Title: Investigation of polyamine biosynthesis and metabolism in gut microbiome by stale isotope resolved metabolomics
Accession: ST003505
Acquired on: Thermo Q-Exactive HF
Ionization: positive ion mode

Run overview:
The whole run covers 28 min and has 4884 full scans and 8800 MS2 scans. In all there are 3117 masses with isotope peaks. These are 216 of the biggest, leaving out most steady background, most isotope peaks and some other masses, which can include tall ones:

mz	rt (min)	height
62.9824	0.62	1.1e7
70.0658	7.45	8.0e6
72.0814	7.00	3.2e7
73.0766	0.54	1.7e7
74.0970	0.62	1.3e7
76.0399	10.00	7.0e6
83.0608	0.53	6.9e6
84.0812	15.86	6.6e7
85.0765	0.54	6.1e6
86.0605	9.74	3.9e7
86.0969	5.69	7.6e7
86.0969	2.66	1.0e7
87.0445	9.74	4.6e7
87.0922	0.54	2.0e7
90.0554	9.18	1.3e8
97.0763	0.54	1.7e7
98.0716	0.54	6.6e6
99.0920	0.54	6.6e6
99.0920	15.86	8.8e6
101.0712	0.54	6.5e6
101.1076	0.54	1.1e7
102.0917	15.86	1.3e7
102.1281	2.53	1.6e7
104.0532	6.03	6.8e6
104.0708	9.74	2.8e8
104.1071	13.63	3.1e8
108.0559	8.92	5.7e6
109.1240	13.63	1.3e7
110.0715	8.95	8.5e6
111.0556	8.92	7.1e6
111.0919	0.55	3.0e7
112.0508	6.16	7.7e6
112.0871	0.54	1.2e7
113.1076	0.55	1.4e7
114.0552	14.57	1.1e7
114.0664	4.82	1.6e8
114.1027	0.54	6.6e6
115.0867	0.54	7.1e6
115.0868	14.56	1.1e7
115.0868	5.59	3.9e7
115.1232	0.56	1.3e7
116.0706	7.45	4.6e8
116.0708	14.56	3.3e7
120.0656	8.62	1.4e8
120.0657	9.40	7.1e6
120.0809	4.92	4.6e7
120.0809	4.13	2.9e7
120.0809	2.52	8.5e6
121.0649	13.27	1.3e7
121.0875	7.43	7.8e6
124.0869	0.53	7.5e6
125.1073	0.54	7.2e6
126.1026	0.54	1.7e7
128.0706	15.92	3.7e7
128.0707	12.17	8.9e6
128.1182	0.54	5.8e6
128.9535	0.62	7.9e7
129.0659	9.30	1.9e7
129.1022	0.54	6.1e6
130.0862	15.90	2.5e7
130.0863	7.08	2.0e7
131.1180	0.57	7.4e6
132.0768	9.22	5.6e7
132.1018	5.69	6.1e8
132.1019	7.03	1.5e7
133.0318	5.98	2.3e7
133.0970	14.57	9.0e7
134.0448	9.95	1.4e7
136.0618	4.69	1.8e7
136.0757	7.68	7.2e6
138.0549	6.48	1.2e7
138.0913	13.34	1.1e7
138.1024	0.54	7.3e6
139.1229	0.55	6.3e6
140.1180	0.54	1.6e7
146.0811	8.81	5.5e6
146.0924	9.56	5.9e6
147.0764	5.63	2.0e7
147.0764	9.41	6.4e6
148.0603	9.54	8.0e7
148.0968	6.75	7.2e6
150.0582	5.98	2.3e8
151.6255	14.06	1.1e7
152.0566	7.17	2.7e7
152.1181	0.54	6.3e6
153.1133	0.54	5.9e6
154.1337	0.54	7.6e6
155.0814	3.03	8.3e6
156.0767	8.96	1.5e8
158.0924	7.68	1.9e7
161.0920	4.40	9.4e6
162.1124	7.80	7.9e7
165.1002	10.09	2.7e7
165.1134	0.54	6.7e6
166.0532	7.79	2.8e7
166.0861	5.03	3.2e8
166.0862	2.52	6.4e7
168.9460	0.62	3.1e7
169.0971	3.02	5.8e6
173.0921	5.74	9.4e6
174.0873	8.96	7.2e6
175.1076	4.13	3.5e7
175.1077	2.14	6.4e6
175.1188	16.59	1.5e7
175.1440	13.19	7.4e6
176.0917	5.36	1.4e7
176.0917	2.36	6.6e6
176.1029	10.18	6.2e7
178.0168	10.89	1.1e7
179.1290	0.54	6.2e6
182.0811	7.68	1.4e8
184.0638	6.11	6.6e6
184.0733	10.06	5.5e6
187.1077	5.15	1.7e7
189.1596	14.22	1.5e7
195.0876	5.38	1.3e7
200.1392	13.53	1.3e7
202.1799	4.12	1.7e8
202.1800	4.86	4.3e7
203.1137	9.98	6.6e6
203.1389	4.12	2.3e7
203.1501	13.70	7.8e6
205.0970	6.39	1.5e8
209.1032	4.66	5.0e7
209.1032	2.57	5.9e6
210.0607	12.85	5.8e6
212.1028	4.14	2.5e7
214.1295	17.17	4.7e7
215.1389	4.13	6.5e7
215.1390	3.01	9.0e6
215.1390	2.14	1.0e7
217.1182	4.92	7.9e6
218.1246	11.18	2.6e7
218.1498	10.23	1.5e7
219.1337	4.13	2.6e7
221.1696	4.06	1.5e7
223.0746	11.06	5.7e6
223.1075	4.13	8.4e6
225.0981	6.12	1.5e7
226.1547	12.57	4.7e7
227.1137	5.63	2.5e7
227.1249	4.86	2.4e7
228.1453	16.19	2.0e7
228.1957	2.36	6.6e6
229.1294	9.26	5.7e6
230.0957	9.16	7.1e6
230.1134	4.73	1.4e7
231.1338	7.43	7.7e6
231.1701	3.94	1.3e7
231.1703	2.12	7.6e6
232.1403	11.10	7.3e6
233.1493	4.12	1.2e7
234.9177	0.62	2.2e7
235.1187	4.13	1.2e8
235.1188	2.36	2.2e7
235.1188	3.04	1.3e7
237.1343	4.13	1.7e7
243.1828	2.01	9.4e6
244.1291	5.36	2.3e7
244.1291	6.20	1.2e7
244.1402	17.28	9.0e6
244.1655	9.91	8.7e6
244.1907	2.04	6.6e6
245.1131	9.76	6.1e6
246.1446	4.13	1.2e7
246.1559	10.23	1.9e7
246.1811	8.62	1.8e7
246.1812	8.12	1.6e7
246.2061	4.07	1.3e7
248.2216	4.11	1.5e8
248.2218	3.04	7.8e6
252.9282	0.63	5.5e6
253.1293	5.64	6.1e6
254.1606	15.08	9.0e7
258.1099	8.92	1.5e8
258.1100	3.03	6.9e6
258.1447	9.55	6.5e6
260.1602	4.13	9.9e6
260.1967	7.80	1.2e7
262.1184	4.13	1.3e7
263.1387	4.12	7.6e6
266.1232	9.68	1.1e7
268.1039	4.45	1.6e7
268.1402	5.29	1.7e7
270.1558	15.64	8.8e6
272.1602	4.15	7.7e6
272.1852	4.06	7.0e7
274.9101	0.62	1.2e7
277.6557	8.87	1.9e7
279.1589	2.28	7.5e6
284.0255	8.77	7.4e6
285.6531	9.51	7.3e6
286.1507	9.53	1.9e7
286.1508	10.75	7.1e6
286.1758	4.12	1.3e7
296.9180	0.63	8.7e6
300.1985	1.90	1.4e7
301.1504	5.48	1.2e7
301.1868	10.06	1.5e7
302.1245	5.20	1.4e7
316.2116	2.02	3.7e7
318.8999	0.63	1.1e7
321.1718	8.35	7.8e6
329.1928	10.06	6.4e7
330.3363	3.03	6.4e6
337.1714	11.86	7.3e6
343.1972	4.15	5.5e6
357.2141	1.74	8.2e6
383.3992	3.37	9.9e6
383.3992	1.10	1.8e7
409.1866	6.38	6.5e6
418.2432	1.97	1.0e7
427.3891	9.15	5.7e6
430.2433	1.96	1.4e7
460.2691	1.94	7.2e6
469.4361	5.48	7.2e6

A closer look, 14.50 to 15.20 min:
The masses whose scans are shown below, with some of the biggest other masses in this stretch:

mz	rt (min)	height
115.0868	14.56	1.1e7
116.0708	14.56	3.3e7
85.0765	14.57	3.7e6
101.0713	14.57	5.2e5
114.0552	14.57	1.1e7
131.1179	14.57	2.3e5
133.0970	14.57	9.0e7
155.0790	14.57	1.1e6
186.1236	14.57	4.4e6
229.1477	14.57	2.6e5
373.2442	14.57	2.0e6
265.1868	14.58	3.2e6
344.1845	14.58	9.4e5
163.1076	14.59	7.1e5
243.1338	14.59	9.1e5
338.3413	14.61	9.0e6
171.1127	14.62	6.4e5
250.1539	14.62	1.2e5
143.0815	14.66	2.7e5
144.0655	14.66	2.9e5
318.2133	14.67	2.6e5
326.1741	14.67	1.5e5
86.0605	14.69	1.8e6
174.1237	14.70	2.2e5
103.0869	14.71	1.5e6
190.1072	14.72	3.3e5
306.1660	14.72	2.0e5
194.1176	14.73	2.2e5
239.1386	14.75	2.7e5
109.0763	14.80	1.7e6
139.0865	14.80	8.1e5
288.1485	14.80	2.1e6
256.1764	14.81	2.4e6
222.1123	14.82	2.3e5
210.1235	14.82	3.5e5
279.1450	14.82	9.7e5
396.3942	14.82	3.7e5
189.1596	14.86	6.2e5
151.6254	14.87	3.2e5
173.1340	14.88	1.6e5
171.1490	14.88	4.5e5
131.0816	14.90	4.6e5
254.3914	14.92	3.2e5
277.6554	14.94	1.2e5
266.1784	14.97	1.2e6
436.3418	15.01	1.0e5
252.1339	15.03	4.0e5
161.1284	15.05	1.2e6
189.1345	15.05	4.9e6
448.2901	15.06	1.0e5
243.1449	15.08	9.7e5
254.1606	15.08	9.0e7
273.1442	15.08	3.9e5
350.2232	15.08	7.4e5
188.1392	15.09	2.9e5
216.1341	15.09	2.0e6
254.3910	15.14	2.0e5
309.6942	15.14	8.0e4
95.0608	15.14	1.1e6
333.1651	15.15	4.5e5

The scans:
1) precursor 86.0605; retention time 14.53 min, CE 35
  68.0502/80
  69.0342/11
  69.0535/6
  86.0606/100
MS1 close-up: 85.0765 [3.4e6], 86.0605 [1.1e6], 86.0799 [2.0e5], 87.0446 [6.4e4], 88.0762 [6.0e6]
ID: Composition C4H8NO+; not identified further. (p = 0.91).
Peak assignments:
- 86.0606: C4H8NO+ (precursor)
- 69.0342: C4H5O+ (loss of NH3)
- 68.0502: C4H6N+ (loss of H2O)
Ranked candidates:
- gamma-Aminobutyric acid, NCCCC(=O)O as [M+H-H2O]+, p=0.14
- 2-Pyrrolidinone, OC1=NCCC1 as [M+H]+, p=0.04
- something else, p=0.82

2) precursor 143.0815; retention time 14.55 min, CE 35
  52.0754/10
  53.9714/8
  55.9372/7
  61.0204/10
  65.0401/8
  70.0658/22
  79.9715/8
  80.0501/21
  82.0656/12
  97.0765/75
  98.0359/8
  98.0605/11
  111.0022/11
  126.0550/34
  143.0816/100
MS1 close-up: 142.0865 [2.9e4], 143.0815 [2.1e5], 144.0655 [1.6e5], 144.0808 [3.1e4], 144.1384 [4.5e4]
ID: Likely formula C6H10N2O2 ([M+H]+, ion C6H11N2O2+). (p = 0.80).
Peak assignments:
- 143.0816: C6H11N2O2+ (precursor)
- 126.0550: C6H8NO2+ (loss of NH3)
- 98.0605: C5H8NO+ (loss of CH3NO)
- 97.0765: C5H9N2+ (loss of CH2O2)
- 82.0656: C5H8N+ (loss of CH3NO2)
- 80.0501: C5H6N+ (loss of CH5NO2)
- 70.0658: C4H8N+ (loss of C2H3NO2)
Ranked candidates for C6H10N2O2 [M+H]+:
- 5-iminopiperidine-2-carboxylic acid, N=C1CCC(C(=O)O)NC1, p=0.11
- 4-iminopiperidine-2-carboxylic acid, N=C1CCNC(C(=O)O)C1, p=0.04
- something else, p=0.85

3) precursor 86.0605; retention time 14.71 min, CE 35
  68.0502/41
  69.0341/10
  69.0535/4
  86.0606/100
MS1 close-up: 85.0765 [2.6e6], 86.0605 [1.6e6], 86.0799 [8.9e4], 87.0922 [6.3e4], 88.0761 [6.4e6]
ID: Composition C4H8NO+; not identified further. (p = 0.91).
Peak assignments:
- 86.0606: C4H8NO+ (precursor)
- 69.0341: C4H5O+ (loss of NH3)
- 68.0502: C4H6N+ (loss of H2O)
Ranked candidates:
- gamma-Aminobutyric acid, NCCCC(=O)O as [M+H-H2O]+, p=0.14
- 2-Pyrrolidinone, OC1=NCCC1 as [M+H]+, p=0.04
- something else, p=0.82

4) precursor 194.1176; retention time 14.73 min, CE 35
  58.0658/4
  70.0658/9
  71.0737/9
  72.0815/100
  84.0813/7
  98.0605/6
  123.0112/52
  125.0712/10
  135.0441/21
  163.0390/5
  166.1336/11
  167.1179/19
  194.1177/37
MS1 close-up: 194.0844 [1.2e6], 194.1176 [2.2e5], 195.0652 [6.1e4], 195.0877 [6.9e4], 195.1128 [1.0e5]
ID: Composition C11H16NO2+; not identified further. (p = 0.99).
Peak assignments:
- 194.1177: C11H16NO2+ (precursor)
- 135.0441: C8H7O2+ (loss of C3H9N)
- 98.0605: C5H8NO+ (loss of C6H8O)
- 84.0813: C5H10N+
- 72.0815: C4H10N+
- 70.0658: C4H8N+
- 58.0658: C3H8N+
Ranked candidates for C11H15NO2 [M+H]+:
- 3,4-Methylenedioxy-N-methylamphetamine (MDMA), CNC(C)Cc1ccc2c(c1)OCO2, p=0.27
- 1,3-Benzodioxolylbutanamine, CCC(N)Cc1ccc2c(c1)OCO2, p=0.06
- something else, p=0.67

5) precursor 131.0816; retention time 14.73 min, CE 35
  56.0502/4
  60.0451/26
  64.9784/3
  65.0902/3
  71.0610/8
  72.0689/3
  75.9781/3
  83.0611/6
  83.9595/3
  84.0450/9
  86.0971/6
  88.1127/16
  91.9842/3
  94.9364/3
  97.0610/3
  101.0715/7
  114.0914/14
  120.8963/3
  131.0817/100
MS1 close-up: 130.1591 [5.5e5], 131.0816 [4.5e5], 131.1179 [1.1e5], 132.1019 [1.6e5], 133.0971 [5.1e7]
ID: Composition C5H11N2O2+; not identified further. (p = 0.94).
Peak assignments:
- 131.0817: C5H11N2O2+ (precursor)
- 101.0715: C4H9N2O+ (loss of CH2O)
- 84.0450: C4H6NO+ (loss of CH5NO)
- 83.0611: C4H7N2+ (loss of CH4O2)
- 71.0610: C3H7N2+ (loss of C2H4O2)
- 60.0451: C2H6NO+ (loss of C3H5NO)
- 56.0502: C3H6N+ (loss of C2H5NO2)

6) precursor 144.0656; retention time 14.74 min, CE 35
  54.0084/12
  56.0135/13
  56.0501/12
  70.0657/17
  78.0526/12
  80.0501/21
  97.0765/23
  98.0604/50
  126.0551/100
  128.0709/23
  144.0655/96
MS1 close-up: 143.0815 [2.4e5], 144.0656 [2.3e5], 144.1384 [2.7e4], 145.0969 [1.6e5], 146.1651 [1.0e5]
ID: Likely formula C6H9NO3 ([M+H]+, ion C6H10NO3+). (p = 0.74).
Peak assignments:
- 144.0655: C6H10NO3+ (precursor)
- 126.0551: C6H8NO2+ (loss of H2O)
- 98.0604: C5H8NO+ (loss of CH2O2)
- 80.0501: C5H6N+ (loss of CH2O2 + H2O)
- 70.0657: C4H8N+ (loss of C2H2O3)
- 56.0501: C3H6N+ (loss of C3H4O3)
- 56.0135: C2H2NO+ (loss of C4H8O2)

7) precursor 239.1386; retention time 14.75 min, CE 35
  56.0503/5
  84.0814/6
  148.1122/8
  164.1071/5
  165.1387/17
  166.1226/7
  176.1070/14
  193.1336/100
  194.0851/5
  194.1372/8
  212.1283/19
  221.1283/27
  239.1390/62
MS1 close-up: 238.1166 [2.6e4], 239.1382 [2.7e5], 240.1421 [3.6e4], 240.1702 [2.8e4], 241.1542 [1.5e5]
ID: Composition C12H19N2O3+; not identified further. (p = 0.98).
Peak assignments:
- 239.1390: C12H19N2O3+ (precursor)
- 221.1283: C12H17N2O2+ (loss of H2O)
- 212.1283: C11H18NO3+ (loss of HCN)
- 193.1336: C11H17N2O+ (loss of CH2O2)
- 176.1070: C11H14NO+ (loss of CH5NO2)
- 166.1226: C10H16NO+ (loss of C2H3NO2)
- 165.1387: C10H17N2+ (loss of C2H2O3)
- 164.1071: C10H14NO+ (loss of C2H5NO2)
- 148.1122: C10H14N+ (loss of C2H5NO3)
- 84.0814: C5H10N+
- 56.0503: C3H6N+

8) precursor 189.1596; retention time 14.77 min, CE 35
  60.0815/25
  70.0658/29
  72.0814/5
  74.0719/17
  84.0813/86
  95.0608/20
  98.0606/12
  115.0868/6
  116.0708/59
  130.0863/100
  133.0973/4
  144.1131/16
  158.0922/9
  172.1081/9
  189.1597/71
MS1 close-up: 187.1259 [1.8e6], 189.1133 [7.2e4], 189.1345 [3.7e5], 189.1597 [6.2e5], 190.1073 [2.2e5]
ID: Composition C9H21N2O2+; not identified further. (p = 1.00). Likely class: Carboxylic acids and derivatives.
Peak assignments:
- 189.1597: C9H21N2O2+ (precursor)
- 133.0973: C5H13N2O2+ (loss of C4H8)
- 130.0863: C6H12NO2+ (loss of C3H9N)
- 116.0708: C5H10NO2+ (loss of C4H11N)
- 115.0868: C5H11N2O+ (loss of C4H10O)
- 98.0606: C5H8NO+
- 95.0608: C5H7N2+
- 84.0813: C5H10N+
- 72.0814: C4H10N+
- 70.0658: C4H8N+
- 60.0815: C3H10N+

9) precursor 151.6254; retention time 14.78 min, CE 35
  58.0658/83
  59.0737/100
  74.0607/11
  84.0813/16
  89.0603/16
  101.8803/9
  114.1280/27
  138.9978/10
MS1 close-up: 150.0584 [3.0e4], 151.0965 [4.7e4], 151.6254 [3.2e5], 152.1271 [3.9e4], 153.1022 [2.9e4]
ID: Unknown.

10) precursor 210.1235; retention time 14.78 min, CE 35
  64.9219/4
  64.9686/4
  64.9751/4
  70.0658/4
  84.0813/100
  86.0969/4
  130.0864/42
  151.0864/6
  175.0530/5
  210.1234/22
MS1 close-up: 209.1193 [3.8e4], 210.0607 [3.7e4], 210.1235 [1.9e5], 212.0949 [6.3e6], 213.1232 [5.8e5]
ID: Composition C10H16N3O2+; not identified further. (p = 0.97).
Peak assignments:
- 210.1234: C10H16N3O2+ (precursor)
- 151.0864: C8H11N2O+ (loss of C2H5NO)
- 130.0864: C6H12NO2+ (loss of C4H4N2)
- 86.0969: C5H12N+
- 84.0813: C5H10N+
- 70.0658: C4H8N+

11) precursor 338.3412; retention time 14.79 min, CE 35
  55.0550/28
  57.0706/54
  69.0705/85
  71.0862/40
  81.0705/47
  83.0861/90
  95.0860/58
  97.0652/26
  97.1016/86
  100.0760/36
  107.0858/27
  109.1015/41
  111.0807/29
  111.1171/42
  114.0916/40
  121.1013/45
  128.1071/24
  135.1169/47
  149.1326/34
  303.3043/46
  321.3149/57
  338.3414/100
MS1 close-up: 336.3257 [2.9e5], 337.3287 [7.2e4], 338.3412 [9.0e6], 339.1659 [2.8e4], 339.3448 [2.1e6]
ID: Composition C22H44NO+; not identified further. (p = 1.00). Likely class: Fatty Acyls.
Peak assignments:
- 338.3414: C22H44NO+ (precursor)
- 149.1326: C11H17+
- 135.1169: C10H15+
- 128.1071: C7H14NO+
- 121.1013: C9H13+
- 114.0916: C6H12NO+
- 111.1171: C8H15+
- 111.0807: C7H11O+
- 109.1015: C8H13+
- 107.0858: C8H11+
- 100.0760: C5H10NO+
- 97.1016: C7H13+
- 97.0652: C6H9O+
- 95.0860: C7H11+
- 83.0861: C6H11+
- 81.0705: C6H9+
- 71.0862: C5H11+
- 69.0705: C5H9+
- 57.0706: C4H9+
- 55.0550: C4H7+

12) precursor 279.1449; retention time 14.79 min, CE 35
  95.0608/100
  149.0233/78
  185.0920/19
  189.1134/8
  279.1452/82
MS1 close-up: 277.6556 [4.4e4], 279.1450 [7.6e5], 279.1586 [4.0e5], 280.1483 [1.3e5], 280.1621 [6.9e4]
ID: Formula C13H18N4O3 ([M+H]+), rings plus double bonds: 7. No structure assigned.
Peak assignments:
- 279.1452: C13H19N4O3+ (precursor)
- 189.1134: C10H13N4+ (loss of C3H6O3)
- 185.0920: C8H13N2O3+ (loss of C5H6N2)
- 149.0233: C8H5O3+
- 95.0608: C5H7N2+

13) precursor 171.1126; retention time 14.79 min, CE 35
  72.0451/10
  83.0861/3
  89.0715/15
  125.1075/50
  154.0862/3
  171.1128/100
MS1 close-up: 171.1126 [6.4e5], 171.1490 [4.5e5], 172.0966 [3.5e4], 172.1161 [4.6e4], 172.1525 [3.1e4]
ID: Likely formula C8H14N2O2 ([M+H]+, ion C8H15N2O2+). (p = 0.85).
Peak assignments:
- 171.1128: C8H15N2O2+ (precursor)
- 154.0862: C8H12NO2+ (loss of NH3)
- 125.1075: C7H13N2+ (loss of CH2O2)
- 89.0715: C3H9N2O+ (loss of C5H6O)
- 83.0861: C6H11+ (loss of C2H4N2O2)
- 72.0451: C3H6NO+ (loss of C5H9NO)

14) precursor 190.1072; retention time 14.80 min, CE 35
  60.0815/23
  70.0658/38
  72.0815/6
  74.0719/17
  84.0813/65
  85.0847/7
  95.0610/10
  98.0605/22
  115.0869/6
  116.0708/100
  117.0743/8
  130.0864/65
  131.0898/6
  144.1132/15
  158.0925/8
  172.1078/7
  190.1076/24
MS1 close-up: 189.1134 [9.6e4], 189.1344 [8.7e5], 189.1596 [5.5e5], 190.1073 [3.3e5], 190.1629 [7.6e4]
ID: Composition C8H16NO4+; not identified further. (p = 1.00).
Peak assignments:
- 190.1076: C8H16NO4+ (precursor)
- 130.0864: C6H12NO2+ (loss of C2H4O2)
- 116.0708: C5H10NO2+ (loss of C3H6O2)
- 98.0605: C5H8NO+ (loss of C3H8O3)
- 84.0813: C5H10N+
- 72.0815: C4H10N+
- 70.0658: C4H8N+
- 60.0815: C3H10N+

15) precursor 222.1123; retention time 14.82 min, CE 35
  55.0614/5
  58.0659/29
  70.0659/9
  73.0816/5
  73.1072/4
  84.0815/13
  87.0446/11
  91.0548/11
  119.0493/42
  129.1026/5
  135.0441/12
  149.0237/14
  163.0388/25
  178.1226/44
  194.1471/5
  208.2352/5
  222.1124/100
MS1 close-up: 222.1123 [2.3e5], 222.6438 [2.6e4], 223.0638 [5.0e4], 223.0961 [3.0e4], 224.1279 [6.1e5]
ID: Composition C12H16NO3+; not identified further. (p = 1.00).
Peak assignments:
- 222.1124: C12H16NO3+ (precursor)
- 178.1226: C11H16NO+ (loss of CO2)
- 163.0388: C9H7O3+ (loss of C3H9N)
- 149.0237: C8H5O3+ (loss of C4H11N)
- 135.0441: C8H7O2+ (loss of C4H9NO)
- 119.0493: C8H7O+
- 91.0548: C7H7+
- 87.0446: C4H7O2+
- 84.0815: C5H10N+
- 70.0659: C4H8N+
- 58.0659: C3H8N+
Ranked candidates for C12H16NO3 [M]+:
- C[N+](C)(C)CC(=O)c1ccc(C(=O)O)cc1 (in silico), p=0.09
- C[N+](C)(C)C(C(=O)O)C(=O)c1ccccc1 (in silico), p=0.07
- something else, p=0.84

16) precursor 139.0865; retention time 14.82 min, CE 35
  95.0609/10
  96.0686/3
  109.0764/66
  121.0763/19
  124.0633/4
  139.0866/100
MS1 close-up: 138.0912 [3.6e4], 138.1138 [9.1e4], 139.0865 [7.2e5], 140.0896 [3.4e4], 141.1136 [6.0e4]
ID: Composition C7H11N2O+; not identified further. (p = 0.99).
Peak assignments:
- 139.0866: C7H11N2O+ (precursor)
- 121.0763: C7H9N2+ (loss of H2O)
- 109.0764: C6H9N2+ (loss of CH2O)
- 95.0609: C5H7N2+ (loss of C2H4O)

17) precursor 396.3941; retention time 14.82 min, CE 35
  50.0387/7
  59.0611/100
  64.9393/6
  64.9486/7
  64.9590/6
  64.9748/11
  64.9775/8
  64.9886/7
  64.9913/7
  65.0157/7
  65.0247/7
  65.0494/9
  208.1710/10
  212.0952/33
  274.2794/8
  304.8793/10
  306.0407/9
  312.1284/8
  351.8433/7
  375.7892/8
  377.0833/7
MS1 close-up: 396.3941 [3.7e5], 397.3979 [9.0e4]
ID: Best ion formula, uncertain: C24H50N3O+. Another ion of the same compound would help confirm this. (p = 0.78).
Peak assignments:
- 208.1710: C13H22NO+
- 59.0611: C2H7N2+

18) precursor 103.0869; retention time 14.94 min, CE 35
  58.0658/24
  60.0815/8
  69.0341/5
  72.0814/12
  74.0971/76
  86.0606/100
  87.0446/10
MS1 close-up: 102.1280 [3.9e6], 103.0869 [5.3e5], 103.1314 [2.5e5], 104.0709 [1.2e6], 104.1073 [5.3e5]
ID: [M+H]+ of C4H10N2O; best candidate, uncertain: Gabamide, NCCCC(N)=O. (p = 0.65).
Peak assignments:
- 86.0606: C4H8NO+ (loss of NH3)
- 60.0815: C3H10N+ (loss of HNCO)
- 58.0658: C3H8N+ (loss of CH3NO)
Ranked candidates for C4H10N2O [M+H]+:
- Gabamide, NCCCC(N)=O, p=0.65
- something else, p=0.35

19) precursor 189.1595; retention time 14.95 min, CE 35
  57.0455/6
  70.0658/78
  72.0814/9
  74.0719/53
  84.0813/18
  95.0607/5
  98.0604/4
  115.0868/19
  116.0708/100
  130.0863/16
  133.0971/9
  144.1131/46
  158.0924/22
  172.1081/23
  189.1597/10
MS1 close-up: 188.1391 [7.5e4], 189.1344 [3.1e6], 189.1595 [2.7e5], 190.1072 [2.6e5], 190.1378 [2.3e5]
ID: Composition C9H21N2O2+; not identified further. (p = 0.99).
Peak assignments:
- 189.1597: C9H21N2O2+ (precursor)
- 133.0971: C5H13N2O2+ (loss of C4H8)
- 130.0863: C6H12NO2+ (loss of C3H9N)
- 116.0708: C5H10NO2+ (loss of C4H11N)
- 115.0868: C5H11N2O+ (loss of C4H10O)
- 98.0604: C5H8NO+
- 95.0607: C5H7N2+
- 84.0813: C5H10N+
- 72.0814: C4H10N+
- 70.0658: C4H8N+
- 57.0455: C2H5N2+

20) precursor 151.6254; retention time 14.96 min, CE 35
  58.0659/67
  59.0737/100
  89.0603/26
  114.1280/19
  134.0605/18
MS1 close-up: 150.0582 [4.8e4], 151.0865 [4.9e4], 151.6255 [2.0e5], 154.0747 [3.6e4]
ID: Not annotated.

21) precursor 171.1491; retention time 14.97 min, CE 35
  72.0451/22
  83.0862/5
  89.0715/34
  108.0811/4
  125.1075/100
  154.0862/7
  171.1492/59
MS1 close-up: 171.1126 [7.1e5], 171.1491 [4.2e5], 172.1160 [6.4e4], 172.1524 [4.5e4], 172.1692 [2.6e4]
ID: Likely formula C9H18N2O ([M+H]+, ion C9H19N2O+). (p = 0.82) The spectrum may be mixed.
Peak assignments:
- 171.1492: C9H19N2O+ (precursor)
- 125.1075: C7H13N2+ (loss of C2H6O)
- 108.0811: C7H10N+
- 89.0715: C3H9N2O+ (loss of C6H10)
- 83.0862: C6H11+ (loss of C3H8N2O)
- 72.0451: C3H6NO+ (loss of C6H13N)

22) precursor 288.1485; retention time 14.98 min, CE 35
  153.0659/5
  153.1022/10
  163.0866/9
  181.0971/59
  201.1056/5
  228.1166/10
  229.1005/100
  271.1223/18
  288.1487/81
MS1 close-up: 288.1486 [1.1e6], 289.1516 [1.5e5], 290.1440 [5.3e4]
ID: Likely formula C11H21N5O2S ([M+H]+, ion C11H22N5O2S+). (p = 0.89).
Peak assignments:
- 288.1487: C11H22N5O2S+ (precursor)
- 271.1223: C11H19N4O2S+ (loss of NH3)
- 229.1005: C10H17N2O2S+ (loss of CH5N3)
- 228.1166: C10H18N3OS+ (loss of CH4N2O)
- 201.1056: C9H17N2OS+ (loss of C2H5N3O)
- 181.0971: C9H13N2O2+
- 163.0866: C9H11N2O+
- 153.1022: C8H13N2O+
- 153.0659: C7H9N2O2+
Ranked candidates for C11H21N5O2S [M+H]+:
- CSCCC1NC(=O)C(CCCNC(=N)N)NC1=O (in silico), p=0.20
- something else, p=0.80

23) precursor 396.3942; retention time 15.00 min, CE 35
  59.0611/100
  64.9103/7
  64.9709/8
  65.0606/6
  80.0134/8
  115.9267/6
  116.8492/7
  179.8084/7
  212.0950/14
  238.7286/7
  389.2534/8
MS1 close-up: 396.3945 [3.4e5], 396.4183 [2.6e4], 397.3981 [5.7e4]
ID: Composition C24H50N3O+; not identified further. Another ion of the same compound would help confirm this. (p = 0.94).
Peak assignments:
- 80.0134: C4H2NO+
- 59.0611: C2H7N2+

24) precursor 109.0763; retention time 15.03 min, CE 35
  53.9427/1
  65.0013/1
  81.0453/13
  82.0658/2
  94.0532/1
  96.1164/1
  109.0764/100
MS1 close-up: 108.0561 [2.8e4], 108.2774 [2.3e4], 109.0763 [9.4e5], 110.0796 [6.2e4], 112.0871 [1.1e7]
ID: Likely formula C6H8N2 ([M+H]+, ion C6H9N2+). (p = 0.86).
Peak assignments:
- 109.0764: C6H9N2+ (precursor)
- 82.0658: C5H8N+ (loss of HCN)
- 81.0453: C4H5N2+ (loss of C2H4)
Ranked candidates for C6H8N2 [M+H]+:
- 2-Ethylpyrazine, CCc1cnccn1, p=0.15
- 5-[(E)-prop-1-enyl]-1H-imidazole, CC=Cc1cnc[nH]1, p=0.04
- something else, p=0.81

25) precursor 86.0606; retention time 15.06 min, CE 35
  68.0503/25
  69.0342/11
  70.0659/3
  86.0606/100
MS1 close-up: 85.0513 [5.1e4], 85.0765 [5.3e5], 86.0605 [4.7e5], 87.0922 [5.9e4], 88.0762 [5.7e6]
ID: Composition C4H8NO+; not identified further. (p = 0.91).
Peak assignments:
- 86.0606: C4H8NO+ (precursor)
- 69.0342: C4H5O+ (loss of NH3)
- 68.0503: C4H6N+ (loss of H2O)
Ranked candidates:
- gamma-Aminobutyric acid, NCCCC(=O)O as [M+H-H2O]+, p=0.14
- 2-Pyrrolidinone, OC1=NCCC1 as [M+H]+, p=0.04
- something else, p=0.82

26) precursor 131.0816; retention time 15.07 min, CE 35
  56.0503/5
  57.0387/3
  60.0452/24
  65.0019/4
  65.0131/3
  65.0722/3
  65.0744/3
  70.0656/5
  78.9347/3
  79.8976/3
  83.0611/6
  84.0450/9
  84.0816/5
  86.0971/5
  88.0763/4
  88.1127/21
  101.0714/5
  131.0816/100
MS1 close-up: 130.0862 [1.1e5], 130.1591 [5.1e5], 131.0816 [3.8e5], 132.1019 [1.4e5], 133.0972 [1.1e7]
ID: Composition C5H11N2O2+; not identified further. (p = 0.94).
Peak assignments:
- 131.0816: C5H11N2O2+ (precursor)
- 101.0714: C4H9N2O+ (loss of CH2O)
- 88.0763: C4H10NO+ (loss of HNCO)
- 84.0450: C4H6NO+ (loss of CH5NO)
- 83.0611: C4H7N2+ (loss of CH4O2)
- 70.0656: C4H8N+ (loss of CH3NO2)
- 65.0131: C3HN2+
- 65.0019: C4HO+
- 60.0452: C2H6NO+ (loss of C3H5NO)
- 56.0503: C3H6N+ (loss of C2H5NO2)

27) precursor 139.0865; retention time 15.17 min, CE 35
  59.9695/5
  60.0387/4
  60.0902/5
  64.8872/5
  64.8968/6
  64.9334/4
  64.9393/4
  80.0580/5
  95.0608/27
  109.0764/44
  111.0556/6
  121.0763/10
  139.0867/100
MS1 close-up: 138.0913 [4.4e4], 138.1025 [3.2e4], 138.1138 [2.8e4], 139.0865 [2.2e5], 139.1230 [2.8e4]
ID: Composition C7H11N2O+; not identified further. (p = 0.99).
Peak assignments:
- 139.0867: C7H11N2O+ (precursor)
- 121.0763: C7H9N2+ (loss of H2O)
- 111.0556: C5H7N2O+ (loss of C2H4)
- 109.0764: C6H9N2+ (loss of CH2O)
- 95.0608: C5H7N2+ (loss of C2H4O)

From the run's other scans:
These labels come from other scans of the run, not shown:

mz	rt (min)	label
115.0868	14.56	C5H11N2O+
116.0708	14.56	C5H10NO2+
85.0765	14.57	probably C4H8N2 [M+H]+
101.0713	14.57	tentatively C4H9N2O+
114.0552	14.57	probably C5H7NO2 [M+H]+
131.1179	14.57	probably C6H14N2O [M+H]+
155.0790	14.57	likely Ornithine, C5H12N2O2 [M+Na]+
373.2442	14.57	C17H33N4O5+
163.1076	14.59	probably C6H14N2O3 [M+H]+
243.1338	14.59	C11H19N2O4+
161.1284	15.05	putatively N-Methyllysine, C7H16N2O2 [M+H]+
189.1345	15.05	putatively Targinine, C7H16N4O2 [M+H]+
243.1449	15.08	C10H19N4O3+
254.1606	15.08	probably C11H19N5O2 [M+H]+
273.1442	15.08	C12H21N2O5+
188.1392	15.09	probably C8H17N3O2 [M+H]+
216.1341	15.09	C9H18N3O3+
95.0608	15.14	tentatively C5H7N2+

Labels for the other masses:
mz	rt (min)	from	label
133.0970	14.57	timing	probably [M+H]+ of the molecule that gives 155.0790 (likely Ornithine)
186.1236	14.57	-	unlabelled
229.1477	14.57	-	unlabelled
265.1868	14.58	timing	probably [2M+H]+ of the molecule that gives 155.0790 (likely Ornithine)
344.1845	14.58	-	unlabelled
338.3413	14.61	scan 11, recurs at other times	C22H44NO+ (perhaps background, or a peak's tail)
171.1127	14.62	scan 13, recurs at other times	probably C8H14N2O2 [M+H]+ (perhaps background, or a peak's tail)
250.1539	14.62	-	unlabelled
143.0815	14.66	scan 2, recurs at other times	probably C6H10N2O2 [M+H]+ (perhaps background, or a peak's tail)
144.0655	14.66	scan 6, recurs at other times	probably C6H9NO3 [M+H]+ (perhaps background, or a peak's tail)
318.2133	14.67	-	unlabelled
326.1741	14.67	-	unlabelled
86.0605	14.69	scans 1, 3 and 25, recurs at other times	C4H8NO+ (perhaps background, or a peak's tail)
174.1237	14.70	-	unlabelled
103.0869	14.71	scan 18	tentatively Gabamide, C4H10N2O [M+H]+
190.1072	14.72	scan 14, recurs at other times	C8H16NO4+ (perhaps background, or a peak's tail)
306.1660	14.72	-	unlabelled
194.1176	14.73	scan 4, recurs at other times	C11H16NO2+ (perhaps background, or a peak's tail)
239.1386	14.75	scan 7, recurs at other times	C12H19N2O3+ (perhaps background, or a peak's tail)
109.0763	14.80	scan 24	probably C6H8N2 [M+H]+
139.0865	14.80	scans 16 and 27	C7H11N2O+
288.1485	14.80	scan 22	probably C11H21N5O2S [M+H]+
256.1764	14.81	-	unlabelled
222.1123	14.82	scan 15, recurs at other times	C12H16NO3+ (perhaps background, or a peak's tail)
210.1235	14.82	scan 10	C10H16N3O2+
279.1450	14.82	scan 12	probably C13H18N4O3 [M+H]+
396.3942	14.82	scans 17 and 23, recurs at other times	tentatively C24H50N3O+ (perhaps background, or a peak's tail)
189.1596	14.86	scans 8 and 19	C9H21N2O2+
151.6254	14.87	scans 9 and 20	unlabelled
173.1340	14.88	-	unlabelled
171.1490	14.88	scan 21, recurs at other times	probably C9H18N2O [M+H]+ (the spectrum may be mixed) (perhaps background, or a peak's tail)
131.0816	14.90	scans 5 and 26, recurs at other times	C5H11N2O2+ (perhaps background, or a peak's tail)
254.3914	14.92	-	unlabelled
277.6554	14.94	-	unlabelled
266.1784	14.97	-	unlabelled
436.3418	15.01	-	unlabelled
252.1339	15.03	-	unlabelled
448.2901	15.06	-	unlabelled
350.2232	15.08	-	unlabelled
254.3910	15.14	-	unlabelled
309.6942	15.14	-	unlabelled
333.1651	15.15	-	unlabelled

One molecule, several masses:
- At 14.57 min, 3 masses probably come from one molecule, likely Ornithine (C5H12N2O2): 155.0790 [M+Na]+, 133.0970 [M+H]+ and 265.1868 [2M+H]+.